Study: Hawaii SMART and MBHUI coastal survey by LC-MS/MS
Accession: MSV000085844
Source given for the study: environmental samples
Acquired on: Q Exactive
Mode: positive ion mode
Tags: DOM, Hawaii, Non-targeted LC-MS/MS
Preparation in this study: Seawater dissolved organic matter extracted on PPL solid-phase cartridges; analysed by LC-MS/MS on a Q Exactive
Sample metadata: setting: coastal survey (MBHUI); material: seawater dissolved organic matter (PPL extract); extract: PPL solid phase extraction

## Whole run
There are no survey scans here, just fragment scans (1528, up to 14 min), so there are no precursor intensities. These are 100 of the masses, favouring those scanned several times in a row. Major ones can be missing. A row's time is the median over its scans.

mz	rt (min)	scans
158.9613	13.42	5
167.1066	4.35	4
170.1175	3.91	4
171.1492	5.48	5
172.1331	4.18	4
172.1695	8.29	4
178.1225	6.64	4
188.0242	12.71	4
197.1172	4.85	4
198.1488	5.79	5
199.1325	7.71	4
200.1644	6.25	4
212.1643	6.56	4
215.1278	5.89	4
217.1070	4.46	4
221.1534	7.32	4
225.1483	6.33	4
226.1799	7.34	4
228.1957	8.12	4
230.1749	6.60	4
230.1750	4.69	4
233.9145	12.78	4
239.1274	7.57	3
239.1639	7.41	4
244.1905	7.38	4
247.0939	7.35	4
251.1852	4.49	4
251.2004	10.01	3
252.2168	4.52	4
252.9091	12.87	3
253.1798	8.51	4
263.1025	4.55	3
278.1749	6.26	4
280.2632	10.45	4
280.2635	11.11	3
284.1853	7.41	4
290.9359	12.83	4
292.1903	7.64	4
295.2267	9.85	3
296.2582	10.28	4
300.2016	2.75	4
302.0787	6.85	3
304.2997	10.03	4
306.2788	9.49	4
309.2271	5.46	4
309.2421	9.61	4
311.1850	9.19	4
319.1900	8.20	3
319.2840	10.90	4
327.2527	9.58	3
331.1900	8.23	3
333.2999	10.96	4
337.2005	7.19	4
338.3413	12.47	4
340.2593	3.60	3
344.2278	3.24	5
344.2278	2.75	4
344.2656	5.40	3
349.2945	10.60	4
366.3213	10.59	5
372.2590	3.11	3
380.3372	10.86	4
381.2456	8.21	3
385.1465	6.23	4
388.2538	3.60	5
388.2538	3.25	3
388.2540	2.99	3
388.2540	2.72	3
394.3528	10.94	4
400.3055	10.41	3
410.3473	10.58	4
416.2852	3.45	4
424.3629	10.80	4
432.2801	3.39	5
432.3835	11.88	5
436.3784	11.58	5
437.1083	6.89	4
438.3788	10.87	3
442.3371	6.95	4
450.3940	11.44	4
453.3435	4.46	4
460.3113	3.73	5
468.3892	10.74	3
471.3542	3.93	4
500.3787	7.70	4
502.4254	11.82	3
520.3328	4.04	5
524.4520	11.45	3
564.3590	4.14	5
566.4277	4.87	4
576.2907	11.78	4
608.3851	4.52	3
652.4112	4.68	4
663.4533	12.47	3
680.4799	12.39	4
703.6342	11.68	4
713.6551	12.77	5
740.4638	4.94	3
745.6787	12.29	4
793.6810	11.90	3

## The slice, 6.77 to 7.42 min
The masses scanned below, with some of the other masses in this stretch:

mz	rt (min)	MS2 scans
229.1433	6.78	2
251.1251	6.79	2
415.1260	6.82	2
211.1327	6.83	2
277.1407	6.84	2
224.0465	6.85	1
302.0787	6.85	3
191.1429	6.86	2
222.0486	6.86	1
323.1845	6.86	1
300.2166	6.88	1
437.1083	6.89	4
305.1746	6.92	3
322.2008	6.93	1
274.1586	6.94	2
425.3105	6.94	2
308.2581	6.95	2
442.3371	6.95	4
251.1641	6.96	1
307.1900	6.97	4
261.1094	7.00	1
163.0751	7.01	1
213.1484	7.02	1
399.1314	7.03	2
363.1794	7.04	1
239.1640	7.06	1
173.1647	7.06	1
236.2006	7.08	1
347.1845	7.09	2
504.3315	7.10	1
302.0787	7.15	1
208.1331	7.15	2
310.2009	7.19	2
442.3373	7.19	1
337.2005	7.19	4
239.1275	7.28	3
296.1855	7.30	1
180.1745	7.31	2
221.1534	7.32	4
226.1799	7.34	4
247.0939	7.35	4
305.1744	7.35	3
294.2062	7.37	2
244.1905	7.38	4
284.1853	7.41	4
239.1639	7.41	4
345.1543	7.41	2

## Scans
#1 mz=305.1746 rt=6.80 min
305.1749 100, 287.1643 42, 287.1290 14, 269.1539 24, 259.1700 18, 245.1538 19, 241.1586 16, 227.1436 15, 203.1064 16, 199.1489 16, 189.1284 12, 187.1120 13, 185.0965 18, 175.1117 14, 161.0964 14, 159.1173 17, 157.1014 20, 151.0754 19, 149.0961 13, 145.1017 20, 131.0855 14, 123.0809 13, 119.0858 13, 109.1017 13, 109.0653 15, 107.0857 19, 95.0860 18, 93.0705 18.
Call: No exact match. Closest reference: parthenolide, C=C1C(=O)OC2C1CCC(C)=CCCC1(C)OC21 ([M+H]+ 249.1485), shifted by +56.0262 (+C3H4O). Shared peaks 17, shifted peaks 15. Formula C18H24O4, [M+H]+. The formula is firmer than the structure.
Assigned peaks: 305.1749: precursor; 287.1643: C18H23O3+ loss of H2O; 269.1539: C18H21O2+ loss of 2 H2O; 259.1700: C17H23O2+ loss of CH2O2; 245.1538: C16H21O2+ loss of C2H4O2; 241.1586: C17H21O+ loss of CH2O2 + H2O; 227.1436: C16H19O+ loss of C2H6O3; 203.1064: C13H15O2+; 189.1284: C13H17O+; 187.1120: C13H15O+; 185.0965: C13H13O+; 175.1117: C12H15O+; 161.0964: C11H13O+; 159.1173: C12H15+; 157.1014: C12H13+; 151.0754: C9H11O2+; 149.0961: C10H13O+; 145.1017: C11H13+; 131.0855: C10H11+; 123.0809: C8H11O+; 119.0858: C9H11+; 109.1017: C8H13+; 109.0653: C7H9O+; 107.0857: C8H11+; 95.0860: C7H11+; 93.0705: C7H9+

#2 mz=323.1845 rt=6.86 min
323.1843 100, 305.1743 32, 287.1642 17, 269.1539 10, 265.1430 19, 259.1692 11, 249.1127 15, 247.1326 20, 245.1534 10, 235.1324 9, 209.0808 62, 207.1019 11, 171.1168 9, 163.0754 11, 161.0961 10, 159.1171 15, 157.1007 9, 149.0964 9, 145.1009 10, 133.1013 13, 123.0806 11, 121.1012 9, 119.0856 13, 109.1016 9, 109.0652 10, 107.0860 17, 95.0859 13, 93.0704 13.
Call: C18H27O5+; most likely C18H26O5 as [M+H]+. No structure assigned. Estimated probability 0.85.
Assigned peaks: 323.1843: precursor; 305.1743: C18H25O4+ loss of H2O; 287.1642: C18H23O3+ loss of 2 H2O; 269.1539: C18H21O2+ loss of 3 H2O; 265.1430: C15H21O4+ loss of C3H6O; 259.1692: C17H23O2+ loss of CH2O2 + H2O; 249.1127: C14H17O4+ loss of C4H10O; 247.1326: C15H19O3+ loss of C3H8O2; 245.1534: C16H21O2+ loss of C2H6O3; 209.0808: C11H13O4+; 207.1019: C12H15O3+; 171.1168: C13H15+; 163.0754: C10H11O2+; 161.0961: C11H13O+; 159.1171: C12H15+; 157.1007: C12H13+; 149.0964: C10H13O+; 145.1009: C11H13+; 133.1013: C10H13+; 123.0806: C8H11O+; 119.0856: C9H11+; 109.1016: C8H13+; 109.0652: C7H9O+; 107.0860: C8H11+; 95.0859: C7H11+; 93.0704: C7H9+

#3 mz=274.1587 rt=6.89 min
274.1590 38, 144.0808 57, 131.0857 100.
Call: C20H20N+; most likely C20H19N as [M+H]+. No structure assigned. Estimated probability 0.95.
Assigned peaks: 274.1590: precursor; 144.0808: C10H10N+; 131.0857: C10H11+

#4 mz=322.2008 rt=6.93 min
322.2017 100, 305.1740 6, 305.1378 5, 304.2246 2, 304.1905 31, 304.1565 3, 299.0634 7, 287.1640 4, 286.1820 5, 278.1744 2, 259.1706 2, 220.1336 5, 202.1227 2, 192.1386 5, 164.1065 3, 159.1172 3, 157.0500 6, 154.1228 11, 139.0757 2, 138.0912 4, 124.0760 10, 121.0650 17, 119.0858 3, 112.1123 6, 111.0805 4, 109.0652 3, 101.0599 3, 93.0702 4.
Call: Elutes with scan 1, and together they fit one molecule, C18H24O4, as [M+H]+ there and [M+NH4]+ here. So this ion is probably C18H28NO4+.
Assigned peaks: 322.2017: precursor; 304.1905: C18H26NO3+ loss of H2O; 287.1640: C18H23O3+ loss of H2O + NH3; 286.1820: C18H24NO2+ loss of 2 H2O; 259.1706: C17H23O2+ loss of CH5NO2; 220.1336: C13H18NO2+; 202.1227: C13H16NO+; 192.1386: C12H18NO+; 164.1065: C10H14NO+; 159.1172: C12H15+; 157.0500: C7H9O4+; 154.1228: C9H16NO+; 139.0757: C8H11O2+; 138.0912: C8H12NO+; 124.0760: C7H10NO+; 121.0650: C8H9O+; 119.0858: C9H11+; 112.1123: C7H14N+; 111.0805: C7H11O+; 109.0652: C7H9O+; 101.0599: C5H9O2+; 93.0702: C7H9+

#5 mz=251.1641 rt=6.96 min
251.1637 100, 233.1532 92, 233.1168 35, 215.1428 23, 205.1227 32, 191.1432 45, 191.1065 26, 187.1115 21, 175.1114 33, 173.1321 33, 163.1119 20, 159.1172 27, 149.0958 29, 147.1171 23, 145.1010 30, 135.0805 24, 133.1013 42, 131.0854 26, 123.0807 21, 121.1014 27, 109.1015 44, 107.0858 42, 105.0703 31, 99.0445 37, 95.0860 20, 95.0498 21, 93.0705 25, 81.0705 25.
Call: C15H23O3+; most likely C15H22O3 as [M+H]+. No structure assigned. Estimated probability 0.86.
Assigned peaks: 251.1637: precursor; 233.1532: C15H21O2+ loss of H2O; 215.1428: C15H19O+ loss of 2 H2O; 205.1227: C13H17O2+ loss of C2H6O; 191.1432: C13H19O+ loss of C2H4O2; 191.1065: C12H15O2+ loss of C3H8O; 187.1115: C13H15O+; 175.1114: C12H15O+ loss of C3H8O2; 173.1321: C13H17+ loss of C2H6O3; 163.1119: C11H15O+ loss of C4H8O2; 159.1172: C12H15+ loss of C3H8O3; 149.0958: C10H13O+; 147.1171: C11H15+; 145.1010: C11H13+; 135.0805: C9H11O+; 133.1013: C10H13+; 131.0854: C10H11+; 123.0807: C8H11O+; 109.1015: C8H13+; 107.0858: C8H11+; 105.0703: C8H9+; 99.0445: C5H7O2+; 95.0860: C7H11+; 95.0498: C6H7O+; 93.0705: C7H9+; 81.0705: C6H9+

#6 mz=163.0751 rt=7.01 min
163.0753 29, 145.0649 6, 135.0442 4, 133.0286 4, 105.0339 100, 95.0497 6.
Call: Composition C10H11O2+; not identified further. Estimated probability 1.00.
Assigned peaks: 163.0753: precursor; 145.0649: C10H9O+ loss of H2O; 135.0442: C8H7O2+ loss of C2H4; 133.0286: C8H5O2+ loss of C2H6; 105.0339: C7H5O+ loss of C3H6O; 95.0497: C6H7O+ loss of C4H4O

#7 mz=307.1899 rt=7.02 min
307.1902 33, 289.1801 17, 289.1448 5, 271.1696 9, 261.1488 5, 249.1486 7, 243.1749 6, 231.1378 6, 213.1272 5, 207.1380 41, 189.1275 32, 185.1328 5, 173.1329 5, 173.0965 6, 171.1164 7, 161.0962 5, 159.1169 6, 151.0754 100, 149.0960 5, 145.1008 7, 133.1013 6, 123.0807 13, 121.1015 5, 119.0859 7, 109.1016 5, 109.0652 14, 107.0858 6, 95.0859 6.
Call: Composition C18H27O4+; not identified further. Estimated probability 1.00.
Assigned peaks: 307.1902: precursor; 289.1801: C18H25O3+ loss of H2O; 271.1696: C18H23O2+ loss of 2 H2O; 261.1488: C16H21O3+ loss of C2H6O; 249.1486: C15H21O3+ loss of C3H6O; 243.1749: C17H23O+ loss of CH2O2 + H2O; 231.1378: C15H19O2+ loss of C3H8O2; 213.1272: C15H17O+; 207.1380: C13H19O2+; 189.1275: C13H17O+; 185.1328: C14H17+; 173.1329: C13H17+; 173.0965: C12H13O+; 171.1164: C13H15+; 161.0962: C11H13O+; 159.1169: C12H15+; 151.0754: C9H11O2+; 149.0960: C10H13O+; 145.1008: C11H13+; 133.1013: C10H13+; 123.0807: C8H11O+; 119.0859: C9H11+; 109.1016: C8H13+; 109.0652: C7H9O+; 107.0858: C8H11+; 95.0859: C7H11+

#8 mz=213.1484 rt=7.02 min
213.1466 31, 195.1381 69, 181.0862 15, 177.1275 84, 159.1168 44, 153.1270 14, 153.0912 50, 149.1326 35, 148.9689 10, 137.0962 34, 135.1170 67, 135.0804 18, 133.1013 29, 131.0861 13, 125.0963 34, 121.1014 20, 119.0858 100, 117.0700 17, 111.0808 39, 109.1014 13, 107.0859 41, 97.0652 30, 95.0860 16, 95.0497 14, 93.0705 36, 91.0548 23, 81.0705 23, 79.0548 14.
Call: C12H21O3+; most likely C12H20O3 as [M+H]+. No structure assigned. Estimated probability 0.88.
Assigned peaks: 213.1466: precursor; 195.1381: C12H19O2+ loss of H2O; 177.1275: C12H17O+ loss of 2 H2O; 159.1168: C12H15+ loss of 3 H2O; 153.1270: C10H17O+ loss of C2H4O2; 153.0912: C9H13O2+ loss of C3H8O; 149.1326: C11H17+ loss of CH2O2 + H2O; 137.0962: C9H13O+ loss of C3H8O2; 135.1170: C10H15+ loss of C2H6O3; 135.0804: C9H11O+; 133.1013: C10H13+; 131.0861: C10H11+; 125.0963: C8H13O+ loss of C4H8O2; 119.0858: C9H11+; 117.0700: C9H9+; 111.0808: C7H11O+; 109.1014: C8H13+; 107.0859: C8H11+; 97.0652: C6H9O+; 95.0860: C7H11+; 95.0497: C6H7O+; 93.0705: C7H9+; 91.0548: C7H7+; 81.0705: C6H9+; 79.0548: C6H7+

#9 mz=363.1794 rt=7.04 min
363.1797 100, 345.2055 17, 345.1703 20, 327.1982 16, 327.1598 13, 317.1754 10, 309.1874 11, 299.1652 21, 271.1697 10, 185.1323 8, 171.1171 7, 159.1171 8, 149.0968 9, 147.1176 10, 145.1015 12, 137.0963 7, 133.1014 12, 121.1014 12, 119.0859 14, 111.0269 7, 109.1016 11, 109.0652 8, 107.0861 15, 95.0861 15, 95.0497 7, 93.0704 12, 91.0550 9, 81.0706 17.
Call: C20H27O6+; most likely C20H26O6 as [M+H]+. No structure assigned. Estimated probability 0.84.
Ranked candidates for C20H26O6 [M+H]+: Nodosin, C=C1C(=O)C23CC1CC(O)C2C12COC(O)C1C(C)(C)CCC2OC3=O (0.16); none of these (0.84)
Assigned peaks: 363.1797: precursor; 345.1703: C20H25O5+ loss of H2O; 327.1598: C20H23O4+ loss of 2 H2O; 317.1754: C19H25O4+ loss of CH2O2; 299.1652: C19H23O3+ loss of CH2O2 + H2O; 271.1697: C18H23O2+ loss of C2H4O4; 185.1323: C14H17+; 171.1171: C13H15+; 159.1171: C12H15+; 149.0968: C10H13O+; 147.1176: C11H15+; 145.1015: C11H13+; 137.0963: C9H13O+; 133.1014: C10H13+; 119.0859: C9H11+; 109.1016: C8H13+; 109.0652: C7H9O+; 107.0861: C8H11+; 95.0861: C7H11+; 95.0497: C6H7O+; 93.0704: C7H9+; 91.0550: C7H7+; 81.0706: C6H9+

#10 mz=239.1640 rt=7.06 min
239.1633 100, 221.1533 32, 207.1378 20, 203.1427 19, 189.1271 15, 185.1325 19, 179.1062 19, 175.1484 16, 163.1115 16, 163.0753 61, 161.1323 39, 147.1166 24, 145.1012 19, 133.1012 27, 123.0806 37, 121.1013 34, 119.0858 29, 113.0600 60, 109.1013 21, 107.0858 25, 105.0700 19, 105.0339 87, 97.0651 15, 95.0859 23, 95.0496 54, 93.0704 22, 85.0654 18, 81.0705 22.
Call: C14H23O3+; most likely C14H22O3 as [M+H]+. No structure assigned. Estimated probability 0.73.
Assigned peaks: 239.1633: precursor; 221.1533: C14H21O2+ loss of H2O; 207.1378: C13H19O2+ loss of CH4O; 203.1427: C14H19O+ loss of 2 H2O; 189.1271: C13H17O+; 185.1325: C14H17+ loss of 3 H2O; 179.1062: C11H15O2+ loss of C3H8O; 175.1484: C13H19+ loss of CH2O2 + H2O; 163.1115: C11H15O+ loss of C3H8O2; 161.1323: C12H17+ loss of C2H6O3; 147.1166: C11H15+ loss of C3H8O3; 145.1012: C11H13+; 133.1012: C10H13+; 123.0806: C8H11O+; 119.0858: C9H11+; 113.0600: C6H9O2+; 109.1013: C8H13+; 107.0858: C8H11+; 105.0700: C8H9+; 105.0339: C7H5O+; 97.0651: C6H9O+; 95.0859: C7H11+; 95.0496: C6H7O+; 93.0704: C7H9+; 85.0654: C5H9O+; 81.0705: C6H9+

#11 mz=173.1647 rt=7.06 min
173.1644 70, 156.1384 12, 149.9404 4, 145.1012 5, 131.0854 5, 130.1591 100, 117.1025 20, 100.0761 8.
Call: [M+H]+ of C9H20N2O; best candidate, uncertain: 1,1-dibutylurea, CCCCN(CCCC)C(N)=O. Estimated probability 0.53. Likely class: Organic carbonic acids and derivatives.
Ranked candidates for C9H20N2O [M+H]+: 1,1-dibutylurea, CCCCN(CCCC)C(N)=O (0.53); none of these (0.47)
Assigned peaks: 173.1644: precursor; 156.1384: C9H18NO+ loss of NH3; 130.1591: C8H20N+ loss of HNCO; 117.1025: C5H13N2O+ loss of C4H8; 100.0761: C5H10NO+ loss of C4H11N

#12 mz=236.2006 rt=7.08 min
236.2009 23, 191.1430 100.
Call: Composition C15H26NO+; not identified further. Estimated probability 1.00.
Assigned peaks: 236.2009: precursor; 191.1430: C13H19O+ loss of C2H7N

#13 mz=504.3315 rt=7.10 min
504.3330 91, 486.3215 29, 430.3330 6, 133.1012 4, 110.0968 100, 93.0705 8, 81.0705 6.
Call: Composition C29H46NO6+; not identified further. Estimated probability 1.00.
Assigned peaks: 504.3330: precursor; 486.3215: C29H44NO5+ loss of H2O; 430.3330: C27H44NO3+ loss of C2H2O3; 133.1012: C10H13+; 110.0968: C7H12N+; 93.0705: C7H9+; 81.0705: C6H9+

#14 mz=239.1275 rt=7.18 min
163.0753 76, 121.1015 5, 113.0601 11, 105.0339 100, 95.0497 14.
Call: C13H19O4+; most likely C13H18O4 as [M+H]+. No structure assigned. Estimated probability 0.98. Likely class: Benzene and substituted derivatives.
Assigned peaks: 163.0753: C10H11O2+ loss of C3H8O2; 113.0601: C6H9O2+; 105.0339: C7H5O+; 95.0497: C6H7O+

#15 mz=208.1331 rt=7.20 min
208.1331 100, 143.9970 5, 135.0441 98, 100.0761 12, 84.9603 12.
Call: Composition C12H18NO2+; not identified further. Estimated probability 1.00.
Assigned peaks: 208.1331: precursor; 135.0441: C8H7O2+ loss of C4H11N; 100.0761: C5H10NO+

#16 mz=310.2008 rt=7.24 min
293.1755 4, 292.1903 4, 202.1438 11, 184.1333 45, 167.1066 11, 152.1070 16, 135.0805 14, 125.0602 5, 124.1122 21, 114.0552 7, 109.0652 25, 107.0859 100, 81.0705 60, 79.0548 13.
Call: Composition C17H28NO4+; not identified further. Estimated probability 1.00.
Assigned peaks: 293.1755: C17H25O4+ loss of NH3; 292.1903: C17H26NO3+ loss of H2O; 202.1438: C10H20NO3+; 184.1333: C10H18NO2+; 167.1066: C10H15O2+; 152.1070: C9H14NO+; 135.0805: C9H11O+; 125.0602: C7H9O2+; 124.1122: C8H14N+; 114.0552: C5H8NO2+; 109.0652: C7H9O+; 107.0859: C8H11+; 81.0705: C6H9+; 79.0548: C6H7+

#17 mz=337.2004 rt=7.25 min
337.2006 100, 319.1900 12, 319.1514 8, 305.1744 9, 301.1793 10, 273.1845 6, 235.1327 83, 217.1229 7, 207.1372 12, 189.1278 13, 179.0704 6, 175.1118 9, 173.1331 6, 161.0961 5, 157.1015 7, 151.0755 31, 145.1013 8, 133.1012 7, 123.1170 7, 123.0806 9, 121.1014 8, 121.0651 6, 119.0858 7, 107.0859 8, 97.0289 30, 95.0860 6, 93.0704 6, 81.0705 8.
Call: Composition C19H29O5+; not identified further. Estimated probability 1.00.
Assigned peaks: 337.2006: precursor; 319.1900: C19H27O4+ loss of H2O; 305.1744: C18H25O4+ loss of CH4O; 273.1845: C18H25O2+ loss of CH2O2 + H2O; 235.1327: C14H19O3+; 217.1229: C14H17O2+; 189.1278: C13H17O+; 179.0704: C10H11O3+; 175.1118: C12H15O+; 173.1331: C13H17+; 161.0961: C11H13O+; 157.1015: C12H13+; 151.0755: C9H11O2+; 145.1013: C11H13+; 133.1012: C10H13+; 123.1170: C9H15+; 123.0806: C8H11O+; 121.0651: C8H9O+; 119.0858: C9H11+; 107.0859: C8H11+; 97.0289: C5H5O2+; 95.0860: C7H11+; 93.0704: C7H9+; 81.0705: C6H9+

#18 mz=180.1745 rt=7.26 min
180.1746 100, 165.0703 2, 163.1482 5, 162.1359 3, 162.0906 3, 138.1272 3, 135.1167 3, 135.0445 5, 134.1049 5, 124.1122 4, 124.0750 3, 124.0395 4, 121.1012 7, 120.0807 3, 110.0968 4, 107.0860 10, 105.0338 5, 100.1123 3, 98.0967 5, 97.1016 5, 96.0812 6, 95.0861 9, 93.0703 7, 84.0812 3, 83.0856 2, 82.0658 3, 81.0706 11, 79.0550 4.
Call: Composition C12H22N+; not identified further. May be an in-source fragment. Estimated probability 1.00.
Assigned peaks: 180.1746: precursor; 163.1482: C12H19+ loss of NH3; 138.1272: C9H16N+ loss of C3H6; 135.1167: C10H15+ loss of C2H7N; 124.1122: C8H14N+ loss of C4H8; 110.0968: C7H12N+ loss of C5H10; 107.0860: C8H11+ loss of C4H11N; 100.1123: C6H14N+ loss of C6H8; 98.0967: C6H12N+ loss of C6H10; 97.1016: C7H13+ loss of C5H9N; 96.0812: C6H10N+ loss of C6H12; 95.0861: C7H11+ loss of C5H11N; 93.0703: C7H9+ loss of C5H13N; 84.0812: C5H10N+ loss of C7H12; 83.0856: C6H11+ loss of C6H11N; 82.0658: C5H8N+ loss of C7H14; 81.0706: C6H9+ loss of C6H13N; 79.0550: C6H7+

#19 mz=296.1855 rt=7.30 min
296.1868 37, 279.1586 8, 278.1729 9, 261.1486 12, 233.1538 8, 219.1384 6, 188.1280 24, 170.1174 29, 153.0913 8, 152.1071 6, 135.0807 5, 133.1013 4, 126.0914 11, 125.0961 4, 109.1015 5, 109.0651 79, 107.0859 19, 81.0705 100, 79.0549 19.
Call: Composition C16H26NO4+; not identified further. Estimated probability 1.00.
Assigned peaks: 296.1868: precursor; 261.1486: C16H21O3+ loss of H2O + NH3; 233.1538: C15H21O2+ loss of CH5NO2; 219.1384: C14H19O2+ loss of C2H7NO2; 188.1280: C9H18NO3+; 170.1174: C9H16NO2+; 153.0913: C9H13O2+; 152.1071: C9H14NO+; 135.0807: C9H11O+; 133.1013: C10H13+; 126.0914: C7H12NO+; 125.0961: C8H13O+; 109.1015: C8H13+; 109.0651: C7H9O+; 107.0859: C8H11+; 81.0705: C6H9+; 79.0549: C6H7+

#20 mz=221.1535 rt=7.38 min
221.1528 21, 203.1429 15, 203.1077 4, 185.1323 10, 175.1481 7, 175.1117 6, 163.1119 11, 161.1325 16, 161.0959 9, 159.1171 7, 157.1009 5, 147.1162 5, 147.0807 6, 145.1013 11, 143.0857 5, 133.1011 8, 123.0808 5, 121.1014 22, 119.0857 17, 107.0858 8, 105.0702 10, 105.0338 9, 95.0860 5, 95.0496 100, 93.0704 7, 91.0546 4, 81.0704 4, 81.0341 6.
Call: Composition C14H21O2+; not identified further. Estimated probability 1.00.
Assigned peaks: 221.1528: precursor; 203.1429: C14H19O+ loss of H2O; 185.1323: C14H17+ loss of 2 H2O; 175.1481: C13H19+ loss of CH2O2; 175.1117: C12H15O+ loss of C2H6O; 163.1119: C11H15O+ loss of C3H6O; 161.1325: C12H17+ loss of C2H4O2; 161.0959: C11H13O+ loss of C3H8O; 159.1171: C12H15+ loss of C2H6O2; 157.1009: C12H13+; 147.1162: C11H15+ loss of C3H6O2; 147.0807: C10H11O+ loss of C4H10O; 145.1013: C11H13+ loss of C3H8O2; 143.0857: C11H11+; 133.1011: C10H13+ loss of C4H8O2; 123.0808: C8H11O+ loss of C6H10O; 119.0857: C9H11+; 107.0858: C8H11+; 105.0702: C8H9+; 105.0338: C7H5O+; 95.0860: C7H11+; 95.0496: C6H7O+; 93.0704: C7H9+; 91.0546: C7H7+; 81.0704: C6H9+; 81.0341: C5H5O+

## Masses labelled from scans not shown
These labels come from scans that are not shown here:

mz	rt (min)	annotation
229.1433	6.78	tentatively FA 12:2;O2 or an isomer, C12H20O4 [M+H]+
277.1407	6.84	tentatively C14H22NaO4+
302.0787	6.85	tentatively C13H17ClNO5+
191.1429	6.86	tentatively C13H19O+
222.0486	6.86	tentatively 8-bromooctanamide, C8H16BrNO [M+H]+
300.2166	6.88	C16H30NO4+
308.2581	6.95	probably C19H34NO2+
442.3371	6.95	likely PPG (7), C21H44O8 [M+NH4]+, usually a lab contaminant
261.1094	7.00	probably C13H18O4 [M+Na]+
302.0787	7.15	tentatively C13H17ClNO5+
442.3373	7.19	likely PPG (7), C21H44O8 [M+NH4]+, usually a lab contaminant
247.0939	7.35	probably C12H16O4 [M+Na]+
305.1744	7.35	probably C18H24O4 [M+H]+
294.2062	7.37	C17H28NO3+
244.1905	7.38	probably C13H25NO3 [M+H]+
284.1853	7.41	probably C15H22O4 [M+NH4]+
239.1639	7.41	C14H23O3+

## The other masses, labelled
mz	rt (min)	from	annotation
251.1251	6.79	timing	probably [M+Na]+ of the molecule that gives 229.1433 (tentatively FA 12:2;O2 or an isomer)
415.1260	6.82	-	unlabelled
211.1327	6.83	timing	probably [M+H-H2O]+ of the molecule that gives 229.1433 (tentatively FA 12:2;O2 or an isomer)
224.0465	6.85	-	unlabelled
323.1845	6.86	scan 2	probably C18H26O5 [M+H]+
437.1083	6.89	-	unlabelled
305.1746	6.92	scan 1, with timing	probably [M+H-H2O]+ of the molecule that gives 323.1845 (C18H26O5)
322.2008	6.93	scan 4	C18H28NO4+
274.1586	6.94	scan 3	probably C20H19N [M+H]+
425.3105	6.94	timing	probably [M+H]+ of the molecule that gives 442.3371 (likely PPG (7)), usually a lab contaminant
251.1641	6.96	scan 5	probably C15H22O3 [M+H]+
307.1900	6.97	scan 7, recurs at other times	C18H27O4+ (perhaps background, or a peak's tail)
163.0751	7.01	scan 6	C10H11O2+
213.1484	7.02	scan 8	probably C12H20O3 [M+H]+
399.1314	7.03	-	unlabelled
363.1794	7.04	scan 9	probably C20H26O6 [M+H]+
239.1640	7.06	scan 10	probably C14H22O3 [M+H]+
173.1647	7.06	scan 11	tentatively 1,1-dibutylurea, C9H20N2O [M+H]+
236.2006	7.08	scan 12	C15H26NO+
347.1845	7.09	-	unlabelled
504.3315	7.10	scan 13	C29H46NO6+
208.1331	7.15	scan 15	C12H18NO2+
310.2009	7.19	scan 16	C17H28NO4+
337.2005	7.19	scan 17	C19H29O5+
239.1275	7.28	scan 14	probably C13H18O4 [M+H]+
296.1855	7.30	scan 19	C16H26NO4+
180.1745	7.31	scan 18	C12H22N+
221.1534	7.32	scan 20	C14H21O2+
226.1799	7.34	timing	probably [M+H-H2O]+ of the molecule that gives 244.1905 (C13H25NO3)
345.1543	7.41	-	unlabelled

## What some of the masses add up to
- At 6.78 min, 3 masses probably come from one molecule, tentatively FA 12:2;O2 or an isomer (C12H20O4): 229.1433 [M+H]+, 251.1251 [M+Na]+ and 211.1327 [M+H-H2O]+.
- At 6.86 min, 2 masses probably come from one molecule, C18H26O5: 323.1845 [M+H]+ and 305.1746 [M+H-H2O]+.
- At 6.95 min, 2 masses probably come from one molecule, likely PPG (7) (C21H44O8), usually a lab contaminant: 442.3371 [M+NH4]+ and 425.3105 [M+H]+.
- At 7.38 min, 2 masses probably come from one molecule, C13H25NO3: 244.1905 [M+H]+ and 226.1799 [M+H-H2O]+.